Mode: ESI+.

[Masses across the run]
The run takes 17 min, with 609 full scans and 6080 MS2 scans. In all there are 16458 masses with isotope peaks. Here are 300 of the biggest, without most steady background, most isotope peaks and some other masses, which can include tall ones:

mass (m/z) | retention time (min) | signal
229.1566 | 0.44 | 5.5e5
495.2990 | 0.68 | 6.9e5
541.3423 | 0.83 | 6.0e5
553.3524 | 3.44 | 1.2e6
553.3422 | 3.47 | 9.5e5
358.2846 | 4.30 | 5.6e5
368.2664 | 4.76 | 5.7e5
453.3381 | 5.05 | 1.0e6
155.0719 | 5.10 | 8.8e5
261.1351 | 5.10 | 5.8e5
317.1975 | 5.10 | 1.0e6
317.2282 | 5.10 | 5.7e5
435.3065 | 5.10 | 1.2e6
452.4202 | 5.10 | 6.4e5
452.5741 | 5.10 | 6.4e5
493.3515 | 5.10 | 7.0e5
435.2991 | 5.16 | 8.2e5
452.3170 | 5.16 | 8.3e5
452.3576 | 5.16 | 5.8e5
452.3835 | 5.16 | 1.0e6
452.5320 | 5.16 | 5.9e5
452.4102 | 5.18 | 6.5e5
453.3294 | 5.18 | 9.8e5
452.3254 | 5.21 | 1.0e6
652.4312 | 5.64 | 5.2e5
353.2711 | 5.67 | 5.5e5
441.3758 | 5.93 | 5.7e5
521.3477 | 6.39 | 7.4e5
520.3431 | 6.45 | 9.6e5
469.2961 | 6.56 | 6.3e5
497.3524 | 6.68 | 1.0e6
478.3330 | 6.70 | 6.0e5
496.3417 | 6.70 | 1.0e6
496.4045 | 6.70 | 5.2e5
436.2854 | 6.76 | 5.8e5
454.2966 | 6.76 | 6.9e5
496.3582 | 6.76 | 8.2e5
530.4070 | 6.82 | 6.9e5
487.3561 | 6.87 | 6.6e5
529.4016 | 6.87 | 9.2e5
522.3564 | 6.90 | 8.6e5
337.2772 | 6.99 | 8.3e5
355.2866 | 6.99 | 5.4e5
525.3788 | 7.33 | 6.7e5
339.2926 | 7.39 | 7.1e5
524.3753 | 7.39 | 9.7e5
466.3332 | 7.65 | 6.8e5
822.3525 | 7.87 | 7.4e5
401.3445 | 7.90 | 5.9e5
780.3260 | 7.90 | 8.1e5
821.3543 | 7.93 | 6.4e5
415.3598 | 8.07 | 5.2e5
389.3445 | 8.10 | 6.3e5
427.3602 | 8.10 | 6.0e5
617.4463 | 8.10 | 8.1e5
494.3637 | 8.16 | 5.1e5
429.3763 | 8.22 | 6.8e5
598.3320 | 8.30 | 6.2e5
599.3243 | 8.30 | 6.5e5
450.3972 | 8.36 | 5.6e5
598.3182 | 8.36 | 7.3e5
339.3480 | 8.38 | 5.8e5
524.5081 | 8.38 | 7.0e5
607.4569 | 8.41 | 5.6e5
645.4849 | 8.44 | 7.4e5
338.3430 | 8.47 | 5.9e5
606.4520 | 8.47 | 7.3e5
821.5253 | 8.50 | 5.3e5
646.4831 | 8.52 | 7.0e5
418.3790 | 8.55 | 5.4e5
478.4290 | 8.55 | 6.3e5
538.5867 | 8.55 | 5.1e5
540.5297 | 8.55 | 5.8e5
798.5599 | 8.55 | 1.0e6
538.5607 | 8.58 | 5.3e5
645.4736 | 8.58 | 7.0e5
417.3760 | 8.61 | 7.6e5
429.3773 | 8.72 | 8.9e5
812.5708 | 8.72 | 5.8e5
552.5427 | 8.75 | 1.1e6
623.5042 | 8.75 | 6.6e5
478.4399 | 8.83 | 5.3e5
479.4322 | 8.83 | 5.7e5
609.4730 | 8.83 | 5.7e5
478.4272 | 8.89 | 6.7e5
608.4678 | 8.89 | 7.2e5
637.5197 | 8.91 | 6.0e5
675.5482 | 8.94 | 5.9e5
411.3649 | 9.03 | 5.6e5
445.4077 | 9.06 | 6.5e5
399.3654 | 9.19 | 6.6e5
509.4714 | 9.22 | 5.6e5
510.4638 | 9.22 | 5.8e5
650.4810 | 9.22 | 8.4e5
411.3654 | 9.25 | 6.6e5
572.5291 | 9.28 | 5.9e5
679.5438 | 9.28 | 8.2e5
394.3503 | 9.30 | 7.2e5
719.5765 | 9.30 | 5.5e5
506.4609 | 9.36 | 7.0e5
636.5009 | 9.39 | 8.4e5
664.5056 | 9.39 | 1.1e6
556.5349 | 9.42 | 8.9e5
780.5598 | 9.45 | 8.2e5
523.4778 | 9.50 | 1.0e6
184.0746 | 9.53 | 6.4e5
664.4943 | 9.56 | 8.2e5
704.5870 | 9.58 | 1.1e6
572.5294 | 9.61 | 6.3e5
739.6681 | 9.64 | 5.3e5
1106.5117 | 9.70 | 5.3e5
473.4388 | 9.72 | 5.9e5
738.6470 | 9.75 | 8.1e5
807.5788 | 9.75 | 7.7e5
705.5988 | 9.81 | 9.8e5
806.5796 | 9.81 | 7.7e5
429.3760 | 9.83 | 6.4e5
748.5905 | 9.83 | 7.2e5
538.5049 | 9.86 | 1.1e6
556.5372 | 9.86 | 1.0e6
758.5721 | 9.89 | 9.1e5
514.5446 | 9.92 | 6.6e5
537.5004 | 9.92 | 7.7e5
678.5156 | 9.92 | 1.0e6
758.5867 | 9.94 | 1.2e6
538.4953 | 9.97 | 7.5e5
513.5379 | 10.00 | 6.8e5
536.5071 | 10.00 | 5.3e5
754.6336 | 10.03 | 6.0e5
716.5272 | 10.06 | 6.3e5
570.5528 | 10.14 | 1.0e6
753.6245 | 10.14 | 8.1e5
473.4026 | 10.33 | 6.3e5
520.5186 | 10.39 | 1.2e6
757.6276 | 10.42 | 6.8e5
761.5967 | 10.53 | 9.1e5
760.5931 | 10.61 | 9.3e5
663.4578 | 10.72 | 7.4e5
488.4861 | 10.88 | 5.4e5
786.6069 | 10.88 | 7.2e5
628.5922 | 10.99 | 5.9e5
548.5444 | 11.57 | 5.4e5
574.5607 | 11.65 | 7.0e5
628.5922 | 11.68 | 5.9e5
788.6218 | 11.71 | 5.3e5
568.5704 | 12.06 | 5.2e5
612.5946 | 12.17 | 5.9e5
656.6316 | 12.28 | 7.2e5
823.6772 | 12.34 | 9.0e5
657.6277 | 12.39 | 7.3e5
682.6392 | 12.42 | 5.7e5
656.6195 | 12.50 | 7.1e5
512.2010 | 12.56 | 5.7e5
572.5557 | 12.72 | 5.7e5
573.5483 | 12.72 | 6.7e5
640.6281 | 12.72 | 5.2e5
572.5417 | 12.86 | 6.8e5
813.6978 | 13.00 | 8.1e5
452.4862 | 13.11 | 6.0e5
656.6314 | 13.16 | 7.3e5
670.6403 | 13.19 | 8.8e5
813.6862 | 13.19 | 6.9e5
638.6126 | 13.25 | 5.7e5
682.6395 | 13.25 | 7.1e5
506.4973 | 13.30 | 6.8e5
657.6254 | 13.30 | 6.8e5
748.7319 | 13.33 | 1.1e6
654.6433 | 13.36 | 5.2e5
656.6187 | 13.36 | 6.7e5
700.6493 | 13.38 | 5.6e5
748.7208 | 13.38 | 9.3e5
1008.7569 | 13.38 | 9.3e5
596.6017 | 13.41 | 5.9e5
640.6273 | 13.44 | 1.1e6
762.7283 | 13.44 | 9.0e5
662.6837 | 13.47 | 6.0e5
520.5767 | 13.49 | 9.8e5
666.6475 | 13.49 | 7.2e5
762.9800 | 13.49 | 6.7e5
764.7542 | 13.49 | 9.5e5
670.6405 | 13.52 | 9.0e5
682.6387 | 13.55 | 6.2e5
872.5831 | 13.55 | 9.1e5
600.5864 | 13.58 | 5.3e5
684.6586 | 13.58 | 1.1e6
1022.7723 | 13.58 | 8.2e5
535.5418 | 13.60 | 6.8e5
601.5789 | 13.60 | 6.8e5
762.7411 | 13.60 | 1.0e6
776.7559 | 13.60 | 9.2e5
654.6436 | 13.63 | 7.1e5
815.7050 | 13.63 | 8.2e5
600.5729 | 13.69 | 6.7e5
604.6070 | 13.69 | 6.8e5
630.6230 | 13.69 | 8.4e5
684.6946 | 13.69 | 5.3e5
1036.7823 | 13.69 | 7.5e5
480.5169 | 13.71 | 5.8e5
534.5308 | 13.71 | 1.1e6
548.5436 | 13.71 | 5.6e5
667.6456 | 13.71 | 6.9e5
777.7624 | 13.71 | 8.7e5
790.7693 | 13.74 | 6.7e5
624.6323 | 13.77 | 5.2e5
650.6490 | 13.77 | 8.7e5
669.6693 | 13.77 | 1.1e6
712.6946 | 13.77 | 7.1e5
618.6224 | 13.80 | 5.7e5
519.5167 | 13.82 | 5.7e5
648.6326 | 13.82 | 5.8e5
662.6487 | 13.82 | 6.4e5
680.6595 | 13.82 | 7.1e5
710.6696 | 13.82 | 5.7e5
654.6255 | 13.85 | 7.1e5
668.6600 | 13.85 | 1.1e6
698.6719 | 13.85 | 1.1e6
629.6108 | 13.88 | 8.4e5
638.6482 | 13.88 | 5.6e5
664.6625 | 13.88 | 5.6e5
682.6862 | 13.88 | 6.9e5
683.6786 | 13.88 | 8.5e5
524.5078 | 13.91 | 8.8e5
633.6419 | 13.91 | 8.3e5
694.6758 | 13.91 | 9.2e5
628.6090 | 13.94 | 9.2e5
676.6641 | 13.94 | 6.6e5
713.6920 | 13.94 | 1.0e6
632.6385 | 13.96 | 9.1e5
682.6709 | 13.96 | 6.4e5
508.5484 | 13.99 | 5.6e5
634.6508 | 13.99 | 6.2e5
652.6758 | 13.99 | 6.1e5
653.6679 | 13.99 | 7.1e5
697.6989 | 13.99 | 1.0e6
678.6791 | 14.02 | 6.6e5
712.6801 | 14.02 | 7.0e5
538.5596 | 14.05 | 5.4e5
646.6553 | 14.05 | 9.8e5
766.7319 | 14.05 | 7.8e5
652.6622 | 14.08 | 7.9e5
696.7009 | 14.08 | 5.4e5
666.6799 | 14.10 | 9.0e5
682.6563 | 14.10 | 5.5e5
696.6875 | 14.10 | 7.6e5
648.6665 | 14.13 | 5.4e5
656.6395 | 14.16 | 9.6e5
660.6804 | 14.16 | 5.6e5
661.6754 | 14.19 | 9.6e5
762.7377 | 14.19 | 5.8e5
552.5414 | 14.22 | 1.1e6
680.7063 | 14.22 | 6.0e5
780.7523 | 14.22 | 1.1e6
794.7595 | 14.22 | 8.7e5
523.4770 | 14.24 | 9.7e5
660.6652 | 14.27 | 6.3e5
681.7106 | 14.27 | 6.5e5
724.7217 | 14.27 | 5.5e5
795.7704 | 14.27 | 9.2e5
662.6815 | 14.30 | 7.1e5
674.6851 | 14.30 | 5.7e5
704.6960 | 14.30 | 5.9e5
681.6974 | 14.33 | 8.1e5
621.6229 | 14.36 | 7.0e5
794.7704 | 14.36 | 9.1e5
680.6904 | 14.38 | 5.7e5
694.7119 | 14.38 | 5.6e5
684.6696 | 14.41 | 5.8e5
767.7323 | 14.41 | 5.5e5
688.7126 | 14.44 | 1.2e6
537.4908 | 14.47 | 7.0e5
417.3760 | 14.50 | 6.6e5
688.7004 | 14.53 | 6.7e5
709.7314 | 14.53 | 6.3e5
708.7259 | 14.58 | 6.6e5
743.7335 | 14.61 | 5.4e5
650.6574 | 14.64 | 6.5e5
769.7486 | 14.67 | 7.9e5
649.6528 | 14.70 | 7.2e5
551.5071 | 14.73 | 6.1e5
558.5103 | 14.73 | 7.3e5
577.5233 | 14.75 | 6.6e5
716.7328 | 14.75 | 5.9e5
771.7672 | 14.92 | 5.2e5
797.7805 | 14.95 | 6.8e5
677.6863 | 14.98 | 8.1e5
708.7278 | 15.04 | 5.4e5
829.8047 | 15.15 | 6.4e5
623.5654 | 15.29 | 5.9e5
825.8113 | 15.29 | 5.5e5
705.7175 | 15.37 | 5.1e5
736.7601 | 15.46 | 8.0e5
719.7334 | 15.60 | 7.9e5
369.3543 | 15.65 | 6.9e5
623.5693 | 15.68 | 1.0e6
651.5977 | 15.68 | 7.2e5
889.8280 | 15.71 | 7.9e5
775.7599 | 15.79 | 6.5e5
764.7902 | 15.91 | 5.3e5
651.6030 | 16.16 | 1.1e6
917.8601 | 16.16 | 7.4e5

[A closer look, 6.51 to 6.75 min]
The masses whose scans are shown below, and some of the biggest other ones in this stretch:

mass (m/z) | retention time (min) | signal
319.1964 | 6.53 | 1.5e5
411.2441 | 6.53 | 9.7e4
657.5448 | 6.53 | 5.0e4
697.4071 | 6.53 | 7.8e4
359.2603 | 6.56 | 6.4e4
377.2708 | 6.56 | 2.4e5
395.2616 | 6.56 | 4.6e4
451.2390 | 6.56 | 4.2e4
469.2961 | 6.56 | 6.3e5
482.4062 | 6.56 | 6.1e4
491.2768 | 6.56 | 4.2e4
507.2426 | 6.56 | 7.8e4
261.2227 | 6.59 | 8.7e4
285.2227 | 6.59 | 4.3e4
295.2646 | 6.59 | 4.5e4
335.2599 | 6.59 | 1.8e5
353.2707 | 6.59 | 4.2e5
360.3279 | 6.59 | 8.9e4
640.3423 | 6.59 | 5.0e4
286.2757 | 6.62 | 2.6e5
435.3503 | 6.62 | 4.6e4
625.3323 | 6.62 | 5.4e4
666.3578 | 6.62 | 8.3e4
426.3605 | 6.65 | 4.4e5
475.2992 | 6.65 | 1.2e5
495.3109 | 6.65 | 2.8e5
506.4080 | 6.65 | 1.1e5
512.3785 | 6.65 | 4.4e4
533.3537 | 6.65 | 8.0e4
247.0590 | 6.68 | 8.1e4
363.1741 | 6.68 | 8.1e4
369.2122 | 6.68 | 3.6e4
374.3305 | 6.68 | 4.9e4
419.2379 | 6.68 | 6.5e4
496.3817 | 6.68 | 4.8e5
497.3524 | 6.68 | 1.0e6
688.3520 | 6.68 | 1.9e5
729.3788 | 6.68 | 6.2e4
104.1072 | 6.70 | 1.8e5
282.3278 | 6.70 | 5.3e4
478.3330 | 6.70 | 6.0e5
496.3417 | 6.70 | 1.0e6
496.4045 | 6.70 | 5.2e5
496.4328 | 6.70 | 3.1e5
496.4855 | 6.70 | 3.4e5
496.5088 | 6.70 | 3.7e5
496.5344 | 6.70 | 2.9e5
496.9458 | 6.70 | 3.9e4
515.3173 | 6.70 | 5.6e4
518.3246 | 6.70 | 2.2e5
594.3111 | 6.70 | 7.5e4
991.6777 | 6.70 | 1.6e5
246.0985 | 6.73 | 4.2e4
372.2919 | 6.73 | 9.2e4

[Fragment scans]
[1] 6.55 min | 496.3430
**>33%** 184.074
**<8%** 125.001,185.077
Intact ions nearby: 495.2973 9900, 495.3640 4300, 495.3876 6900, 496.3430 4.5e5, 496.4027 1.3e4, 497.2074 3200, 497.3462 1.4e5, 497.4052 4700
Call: Ion formula C24H51NO7P+; adduct and structure open. Class: Glycerophospholipids.
Annotated peaks:
184.074: C5H15NO4P+

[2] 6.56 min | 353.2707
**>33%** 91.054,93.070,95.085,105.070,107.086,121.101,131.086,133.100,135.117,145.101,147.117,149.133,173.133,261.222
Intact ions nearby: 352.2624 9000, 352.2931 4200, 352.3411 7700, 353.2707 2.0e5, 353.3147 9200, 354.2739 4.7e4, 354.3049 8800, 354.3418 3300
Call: Likely the lipid MG 18:3 (C21H36O4, [M+H]+).
Annotated peaks:
261.222: C18H29O+ (C3H8O3 lost)
173.133: C13H17+
149.133: C11H17+
147.117: C11H15+
145.101: C11H13+
135.117: C10H15+
131.086: C10H11+
121.101: C9H13+
107.086: C8H11+
105.070: C8H9+
95.085: C7H11+
93.070: C7H9+
91.054: C7H7+

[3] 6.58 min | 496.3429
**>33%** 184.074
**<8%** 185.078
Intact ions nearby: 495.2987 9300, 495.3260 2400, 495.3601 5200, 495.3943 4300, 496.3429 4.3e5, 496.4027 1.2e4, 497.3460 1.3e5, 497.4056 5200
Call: Ion formula C24H51NO7P+; adduct and structure open. Class: Glycerophospholipids.
Annotated peaks:
184.074: C5H15NO4P+

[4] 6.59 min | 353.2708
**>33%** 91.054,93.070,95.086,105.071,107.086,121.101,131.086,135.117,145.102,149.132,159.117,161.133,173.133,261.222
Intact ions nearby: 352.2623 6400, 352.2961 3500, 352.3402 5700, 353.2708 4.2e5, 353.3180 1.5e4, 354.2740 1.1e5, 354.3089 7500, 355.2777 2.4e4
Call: Likely formula C21H36O4 ([M+H]+, ion C21H37O4+).
Annotated peaks:
261.222: C18H29O+ (C3H8O3 lost)
173.133: C13H17+
161.133: C12H17+
159.117: C12H15+
149.132: C11H17+
145.102: C11H13+
135.117: C10H15+
131.086: C10H11+
121.101: C9H13+
107.086: C8H11+
105.071: C8H9+
95.086: C7H11+
93.070: C7H9+
91.054: C7H7+

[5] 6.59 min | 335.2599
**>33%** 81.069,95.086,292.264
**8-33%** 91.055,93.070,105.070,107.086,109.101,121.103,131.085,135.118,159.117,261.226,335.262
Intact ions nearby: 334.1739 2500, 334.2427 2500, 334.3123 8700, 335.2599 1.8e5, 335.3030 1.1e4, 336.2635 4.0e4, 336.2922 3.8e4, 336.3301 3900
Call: Elutes with scan 2, and together they fit one molecule, C21H36O4, as [M+H]+ there and [M+H-H2O]+ here. That would make the ion C21H35O3+.
Annotated peaks:
335.262: C21H35O3+ (precursor)
159.117: C12H15+
135.118: C10H15+
131.085: C10H11+
121.103: C9H13+
109.101: C8H13+
107.086: C8H11+
105.070: C8H9+
95.086: C7H11+
93.070: C7H9+
91.055: C7H7+
81.069: C6H9+

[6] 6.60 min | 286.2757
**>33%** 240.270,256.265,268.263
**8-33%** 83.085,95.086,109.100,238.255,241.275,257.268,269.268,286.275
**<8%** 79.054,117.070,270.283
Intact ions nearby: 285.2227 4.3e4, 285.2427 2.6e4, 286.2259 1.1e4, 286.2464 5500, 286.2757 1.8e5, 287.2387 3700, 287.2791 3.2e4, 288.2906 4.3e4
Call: Likely formula C17H35NO2 ([M+H]+, ion C17H36NO2+).
Annotated peaks:
286.275: C17H36NO2+ (precursor)
268.263: C17H34NO+ (H2O lost)
256.265: C16H34NO+ (CH2O lost)
240.270: C16H34N+ (CH2O2 lost)
238.255: C16H32N+ (CH4O2 lost)
95.086: C7H11+
83.085: C6H11+
79.054: C6H7+
Chance of each structure for C17H35NO2 [M+H]+:
3-dehydro-15-methylhexadecasphinganine, CC(C)CCCCCCCCCCCC(=O)C(N)CO (15%)
2-amino-1-hydroxyheptadecan-3-one, CCCCCCCCCCCCCCC(=O)C(N)CO (7%)
not listed (78%)

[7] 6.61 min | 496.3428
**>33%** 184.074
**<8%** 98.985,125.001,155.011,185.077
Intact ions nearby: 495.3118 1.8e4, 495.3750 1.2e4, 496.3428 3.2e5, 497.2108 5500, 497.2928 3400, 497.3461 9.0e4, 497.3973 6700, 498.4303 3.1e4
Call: Ion formula C24H51NO7P+; adduct and structure open. Class: Glycerophospholipids.
Annotated peaks:
184.074: C5H15NO4P+
155.011: C3H8O5P+
125.001: C2H6O4P+

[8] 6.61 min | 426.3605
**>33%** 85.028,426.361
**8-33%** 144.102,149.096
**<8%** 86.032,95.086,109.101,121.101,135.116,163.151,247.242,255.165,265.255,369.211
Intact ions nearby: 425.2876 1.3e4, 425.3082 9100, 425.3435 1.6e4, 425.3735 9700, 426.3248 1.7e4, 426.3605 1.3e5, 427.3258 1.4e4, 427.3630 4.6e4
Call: Level 3: CAR 18:1 | C25H47NO4 | [M+H]+. Double-bond position and branching are not determined.
Annotated peaks:
426.361: C25H48NO4+ (precursor)
265.255: C18H33O+
247.242: C18H31+
144.102: C7H14NO2+
135.116: C10H15+
121.101: C9H13+
109.101: C8H13+
95.086: C7H11+
85.028: C4H5O2+

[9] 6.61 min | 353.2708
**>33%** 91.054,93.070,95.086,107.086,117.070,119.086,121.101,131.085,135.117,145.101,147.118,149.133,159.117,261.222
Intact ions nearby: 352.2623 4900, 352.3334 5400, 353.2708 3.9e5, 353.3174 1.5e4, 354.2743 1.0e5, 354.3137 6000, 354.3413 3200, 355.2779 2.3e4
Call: [M+H]+ of MG 18:3, C21H36O4.
Annotated peaks:
261.222: C18H29O+ (C3H8O3 lost)
159.117: C12H15+
149.133: C11H17+
147.118: C11H15+
145.101: C11H13+
135.117: C10H15+
131.085: C10H11+
121.101: C9H13+
119.086: C9H11+
117.070: C9H9+
107.086: C8H11+
95.086: C7H11+
93.070: C7H9+
91.054: C7H7+

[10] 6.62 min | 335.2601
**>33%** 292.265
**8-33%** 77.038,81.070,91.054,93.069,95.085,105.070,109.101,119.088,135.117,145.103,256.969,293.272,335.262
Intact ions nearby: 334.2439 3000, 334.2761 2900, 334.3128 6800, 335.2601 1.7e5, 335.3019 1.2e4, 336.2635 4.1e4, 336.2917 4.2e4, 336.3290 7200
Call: Appears at about the same time as scan 2, and together they fit one molecule, C21H36O4, as [M+H]+ there and [M+H-H2O]+ here. The ion is then C21H35O3+.
Annotated peaks:
335.262: C21H35O3+ (precursor)
135.117: C10H15+
109.101: C8H13+
105.070: C8H9+
95.085: C7H11+
93.069: C7H9+
91.054: C7H7+
81.070: C6H9+
77.038: C6H5+

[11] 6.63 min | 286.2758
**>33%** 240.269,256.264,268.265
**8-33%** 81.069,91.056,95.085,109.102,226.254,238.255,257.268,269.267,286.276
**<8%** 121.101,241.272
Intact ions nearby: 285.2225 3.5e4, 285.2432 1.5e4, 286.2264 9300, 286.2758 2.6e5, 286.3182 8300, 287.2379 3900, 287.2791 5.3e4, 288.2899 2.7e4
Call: Likely formula C17H35NO2 ([M+H]+, ion C17H36NO2+).
Annotated peaks:
286.276: C17H36NO2+ (precursor)
268.265: C17H34NO+ (H2O lost)
256.264: C16H34NO+ (CH2O lost)
240.269: C16H34N+ (CH2O2 lost)
238.255: C16H32N+ (CH4O2 lost)
226.254: C15H32N+ (C2H4O2 lost)
121.101: C9H13+
109.102: C8H13+
95.085: C7H11+
81.069: C6H9+
Chance of each structure for C17H35NO2 [M+H]+:
3-dehydro-15-methylhexadecasphinganine, CC(C)CCCCCCCCCCCC(=O)C(N)CO (15%)
2-amino-1-hydroxyheptadecan-3-one, CCCCCCCCCCCCCCC(=O)C(N)CO (7%)
not listed (78%)

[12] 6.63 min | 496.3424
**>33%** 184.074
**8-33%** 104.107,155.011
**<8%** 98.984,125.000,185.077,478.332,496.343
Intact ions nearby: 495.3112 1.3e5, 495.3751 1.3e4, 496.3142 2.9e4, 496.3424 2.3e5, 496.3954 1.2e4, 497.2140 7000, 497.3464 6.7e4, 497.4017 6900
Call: [M+H]+ of LPC 16:0, C24H50NO7P (rule-based lipid annotation).
Annotated peaks:
496.343: C24H51NO7P+ (precursor)
478.332: C24H49NO6P+ (H2O lost)
184.074: C5H15NO4P+
155.011: C3H8O5P+
104.107: C5H14NO+
98.984: H4O4P+

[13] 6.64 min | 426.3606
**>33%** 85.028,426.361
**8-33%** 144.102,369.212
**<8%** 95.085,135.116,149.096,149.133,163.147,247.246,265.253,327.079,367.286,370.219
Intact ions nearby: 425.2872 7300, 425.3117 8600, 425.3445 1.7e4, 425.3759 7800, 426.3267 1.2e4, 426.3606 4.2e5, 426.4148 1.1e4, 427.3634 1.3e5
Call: acylcarnitine; CAR 18:1; C25H47NO4; [M+H]+.
Annotated peaks:
426.361: C25H48NO4+ (precursor)
367.286: C22H39O4+ (C3H9N lost)
265.253: C18H33O+
149.133: C11H17+
149.096: C10H13O+
144.102: C7H14NO2+
95.085: C7H11+
85.028: C4H5O2+

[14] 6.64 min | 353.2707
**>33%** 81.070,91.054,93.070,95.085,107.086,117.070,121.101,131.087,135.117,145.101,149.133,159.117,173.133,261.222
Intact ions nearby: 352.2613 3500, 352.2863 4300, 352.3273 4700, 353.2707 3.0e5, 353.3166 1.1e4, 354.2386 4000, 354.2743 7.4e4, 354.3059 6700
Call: Likely the lipid MG 18:3 (C21H36O4, [M+H]+).
Annotated peaks:
261.222: C18H29O+ (C3H8O3 lost)
173.133: C13H17+
159.117: C12H15+
149.133: C11H17+
145.101: C11H13+
135.117: C10H15+
131.087: C10H11+
121.101: C9H13+
117.070: C9H9+
107.086: C8H11+
95.085: C7H11+
93.070: C7H9+
91.054: C7H7+
81.070: C6H9+

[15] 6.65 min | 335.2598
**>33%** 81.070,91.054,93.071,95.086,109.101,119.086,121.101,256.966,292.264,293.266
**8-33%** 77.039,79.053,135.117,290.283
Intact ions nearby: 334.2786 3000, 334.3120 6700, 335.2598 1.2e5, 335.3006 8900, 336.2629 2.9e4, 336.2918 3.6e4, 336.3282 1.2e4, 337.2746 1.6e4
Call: Comes out with scan 2, and the two masses fit one molecule, C21H36O4, as [M+H]+ there and [M+H-H2O]+ here. The ion is then C21H35O3+.

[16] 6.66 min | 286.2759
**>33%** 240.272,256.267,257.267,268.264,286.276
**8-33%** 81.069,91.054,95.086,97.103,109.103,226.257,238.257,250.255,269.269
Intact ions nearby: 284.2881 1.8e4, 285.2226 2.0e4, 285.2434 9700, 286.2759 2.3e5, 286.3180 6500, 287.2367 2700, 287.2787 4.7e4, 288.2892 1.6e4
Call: Ion formula C17H36NO2+; adduct and structure open. This scan alone may not settle the call.

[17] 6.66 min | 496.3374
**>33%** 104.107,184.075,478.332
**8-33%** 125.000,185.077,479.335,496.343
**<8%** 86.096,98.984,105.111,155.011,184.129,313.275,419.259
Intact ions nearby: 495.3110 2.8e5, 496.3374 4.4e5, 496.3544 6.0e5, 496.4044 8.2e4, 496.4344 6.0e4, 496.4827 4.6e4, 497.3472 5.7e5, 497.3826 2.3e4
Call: Low-mass fragments fit 104.107 C5H14NO+, 86.096 C5H12N+. The spectrum may be mixed.

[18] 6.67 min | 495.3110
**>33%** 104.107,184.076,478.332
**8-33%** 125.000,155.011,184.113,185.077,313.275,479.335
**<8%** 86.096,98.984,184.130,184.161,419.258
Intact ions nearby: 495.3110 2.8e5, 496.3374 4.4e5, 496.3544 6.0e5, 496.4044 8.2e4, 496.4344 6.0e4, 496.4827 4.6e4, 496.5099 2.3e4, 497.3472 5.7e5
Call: Low-mass fragments fit 104.107 C5H14NO+, 86.096 C5H12N+.

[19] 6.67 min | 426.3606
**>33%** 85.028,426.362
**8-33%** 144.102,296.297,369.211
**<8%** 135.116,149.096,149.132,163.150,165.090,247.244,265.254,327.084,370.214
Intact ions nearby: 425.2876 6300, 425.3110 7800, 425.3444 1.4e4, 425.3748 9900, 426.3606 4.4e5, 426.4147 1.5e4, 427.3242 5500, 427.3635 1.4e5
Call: Best ion formula, uncertain: C25H48NO4+. Class: Fatty Acyls.
Annotated peaks:
426.362: C25H48NO4+ (precursor)
296.297: C19H38NO+
265.254: C18H33O+
247.244: C18H31+
165.090: C10H13O2+
163.150: C12H19+
149.132: C11H17+
149.096: C10H13O+
144.102: C7H14NO2+
85.028: C4H5O2+

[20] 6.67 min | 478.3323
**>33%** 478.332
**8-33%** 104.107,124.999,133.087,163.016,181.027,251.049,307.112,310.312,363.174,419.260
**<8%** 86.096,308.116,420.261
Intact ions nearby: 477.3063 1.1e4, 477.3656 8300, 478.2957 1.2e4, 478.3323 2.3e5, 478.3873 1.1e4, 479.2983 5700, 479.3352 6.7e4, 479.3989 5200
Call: Elutes with scan 12, and together they fit one molecule, C24H50NO7P, as [M+H]+ there and [M+H-H2O]+ here. Without that clue: A weak lead: LPC O-16:2, C24H48NO6P, [M+H]+.
Annotated peaks:
478.332: C24H49NO6P+ (precursor)
419.260: C21H40O6P+ (C3H9N lost)
310.312: C20H40NO+
181.027: C5H10O5P+
163.016: C5H8O4P+
124.999: C2H6O4P+
104.107: C5H14NO+
86.096: C5H12N+

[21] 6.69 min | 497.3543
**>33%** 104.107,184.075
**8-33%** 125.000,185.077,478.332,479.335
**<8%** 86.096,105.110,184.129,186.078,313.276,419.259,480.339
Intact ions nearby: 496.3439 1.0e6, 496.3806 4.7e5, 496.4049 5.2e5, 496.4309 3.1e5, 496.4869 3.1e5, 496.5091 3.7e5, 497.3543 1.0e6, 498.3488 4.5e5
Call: Low-mass fragments fit 104.107 C5H14NO+, 86.096 C5H12N+. The spectrum may be mixed.

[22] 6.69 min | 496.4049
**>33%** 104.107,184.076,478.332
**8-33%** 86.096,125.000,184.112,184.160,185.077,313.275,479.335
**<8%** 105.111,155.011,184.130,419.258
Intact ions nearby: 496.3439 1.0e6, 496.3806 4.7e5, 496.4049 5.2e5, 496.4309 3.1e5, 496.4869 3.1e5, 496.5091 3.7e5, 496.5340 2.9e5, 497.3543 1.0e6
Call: Low-mass fragments fit 104.107 C5H14NO+, 86.096 C5H12N+. The spectrum may be mixed.

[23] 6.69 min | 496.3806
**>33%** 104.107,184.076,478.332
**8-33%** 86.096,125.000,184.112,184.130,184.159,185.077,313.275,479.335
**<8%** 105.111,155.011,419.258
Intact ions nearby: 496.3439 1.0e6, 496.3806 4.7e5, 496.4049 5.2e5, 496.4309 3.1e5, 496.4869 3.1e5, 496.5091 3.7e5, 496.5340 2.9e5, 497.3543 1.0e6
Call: Low-mass fragments fit 104.107 C5H14NO+, 86.096 C5H12N+. The spectrum may be mixed.

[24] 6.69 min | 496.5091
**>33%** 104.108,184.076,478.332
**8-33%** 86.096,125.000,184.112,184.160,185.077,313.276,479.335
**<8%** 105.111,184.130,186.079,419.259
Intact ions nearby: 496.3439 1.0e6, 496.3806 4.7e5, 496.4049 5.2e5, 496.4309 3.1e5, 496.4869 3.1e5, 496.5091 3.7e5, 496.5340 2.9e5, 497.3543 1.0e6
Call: Low-mass fragments fit 104.108 C5H14NO+, 86.096 C5H12N+. The spectrum may be mixed.

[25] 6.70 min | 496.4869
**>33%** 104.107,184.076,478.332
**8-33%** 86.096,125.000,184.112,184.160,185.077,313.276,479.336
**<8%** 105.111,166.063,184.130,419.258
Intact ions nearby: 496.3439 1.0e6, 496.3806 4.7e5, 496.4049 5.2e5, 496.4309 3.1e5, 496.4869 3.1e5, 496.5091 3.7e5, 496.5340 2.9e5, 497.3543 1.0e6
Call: Low-mass fragments fit 104.107 C5H14NO+, 86.096 C5H12N+. The spectrum may be mixed.

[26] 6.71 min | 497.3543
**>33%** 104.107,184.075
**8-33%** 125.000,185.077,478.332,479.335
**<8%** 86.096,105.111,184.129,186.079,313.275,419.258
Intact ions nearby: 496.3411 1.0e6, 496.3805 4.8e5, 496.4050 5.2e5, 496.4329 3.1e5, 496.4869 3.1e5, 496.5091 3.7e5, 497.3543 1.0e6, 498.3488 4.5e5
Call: Low-mass fragments fit 104.107 C5H14NO+, 86.096 C5H12N+. The spectrum may be mixed.

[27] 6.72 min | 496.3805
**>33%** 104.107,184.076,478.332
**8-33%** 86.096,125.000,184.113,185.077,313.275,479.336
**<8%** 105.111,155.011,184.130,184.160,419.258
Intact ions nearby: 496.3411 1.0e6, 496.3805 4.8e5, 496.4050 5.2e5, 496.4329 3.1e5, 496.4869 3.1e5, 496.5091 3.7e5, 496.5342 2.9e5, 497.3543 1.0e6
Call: Low-mass fragments fit 104.107 C5H14NO+, 86.096 C5H12N+. The spectrum may be mixed.

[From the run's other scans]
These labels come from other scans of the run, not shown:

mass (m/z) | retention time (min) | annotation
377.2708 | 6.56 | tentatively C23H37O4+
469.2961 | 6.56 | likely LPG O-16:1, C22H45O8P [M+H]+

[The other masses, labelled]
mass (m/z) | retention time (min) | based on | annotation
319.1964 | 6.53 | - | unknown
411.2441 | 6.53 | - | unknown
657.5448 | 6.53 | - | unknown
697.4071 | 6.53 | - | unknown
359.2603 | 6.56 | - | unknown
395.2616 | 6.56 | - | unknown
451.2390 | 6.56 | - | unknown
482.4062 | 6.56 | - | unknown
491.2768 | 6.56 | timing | probably [M+Na]+ of the molecule that gives 469.2961 (likely LPG O-16:1)
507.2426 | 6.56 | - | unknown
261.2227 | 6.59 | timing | probably an in-source fragment of the molecule that gives 353.2707 (likely MG 18:3)
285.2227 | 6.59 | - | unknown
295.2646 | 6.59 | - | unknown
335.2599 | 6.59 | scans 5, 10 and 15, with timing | probably [M+H-H2O]+ of the molecule that gives 353.2707 (likely MG 18:3)
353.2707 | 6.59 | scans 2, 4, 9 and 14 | likely MG 18:3, C21H36O4 [M+H]+
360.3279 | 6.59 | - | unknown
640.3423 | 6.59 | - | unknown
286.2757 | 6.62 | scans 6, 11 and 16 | probably C17H35NO2 [M+H]+
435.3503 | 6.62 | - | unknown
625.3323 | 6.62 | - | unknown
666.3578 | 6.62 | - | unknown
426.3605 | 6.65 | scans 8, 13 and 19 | CAR 18:1, C25H47NO4 [M+H]+
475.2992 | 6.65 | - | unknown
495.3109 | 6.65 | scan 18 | unknown
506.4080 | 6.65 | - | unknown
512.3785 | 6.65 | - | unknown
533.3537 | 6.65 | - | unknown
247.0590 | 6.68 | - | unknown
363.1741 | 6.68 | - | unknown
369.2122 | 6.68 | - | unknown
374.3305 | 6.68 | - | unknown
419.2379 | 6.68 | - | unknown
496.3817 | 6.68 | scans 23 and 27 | unknown
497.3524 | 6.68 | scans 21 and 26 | unknown
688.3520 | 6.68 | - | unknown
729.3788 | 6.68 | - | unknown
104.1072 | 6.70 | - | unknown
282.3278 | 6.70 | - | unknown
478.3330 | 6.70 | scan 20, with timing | tentatively LPC O-16:2, C24H48NO6P [M+H]+, though it may just be [M+H-H2O]+ of the molecule that gives 496.3417 (LPC 16:0)
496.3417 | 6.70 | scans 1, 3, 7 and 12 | LPC 16:0, C24H50NO7P [M+H]+
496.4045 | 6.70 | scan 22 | unknown
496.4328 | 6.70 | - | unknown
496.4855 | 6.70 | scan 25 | unknown
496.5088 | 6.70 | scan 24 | unknown
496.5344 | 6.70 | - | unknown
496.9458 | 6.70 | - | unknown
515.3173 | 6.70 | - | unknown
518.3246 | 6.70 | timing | probably [M+Na]+ of the molecule that gives 496.3417 (LPC 16:0)
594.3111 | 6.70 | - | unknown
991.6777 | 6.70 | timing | probably [2M+H]+ of the molecule that gives 496.3417 (LPC 16:0)
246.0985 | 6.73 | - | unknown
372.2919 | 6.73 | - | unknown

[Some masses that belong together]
- At 6.56 min, 2 masses probably come from one molecule, likely LPG O-16:1 (C22H45O8P): 469.2961 [M+H]+ and 491.2768 [M+Na]+.
- At 6.59 min, 3 masses probably come from one molecule, likely MG 18:3 (C21H36O4): 353.2707 [M+H]+, 335.2599 [M+H-H2O]+ and 261.2227 fragment.
- At 6.70 min, 3 masses probably come from one molecule, LPC 16:0 (C24H50NO7P): 496.3417 [M+H]+, 518.3246 [M+Na]+ and 991.6777 [2M+H]+.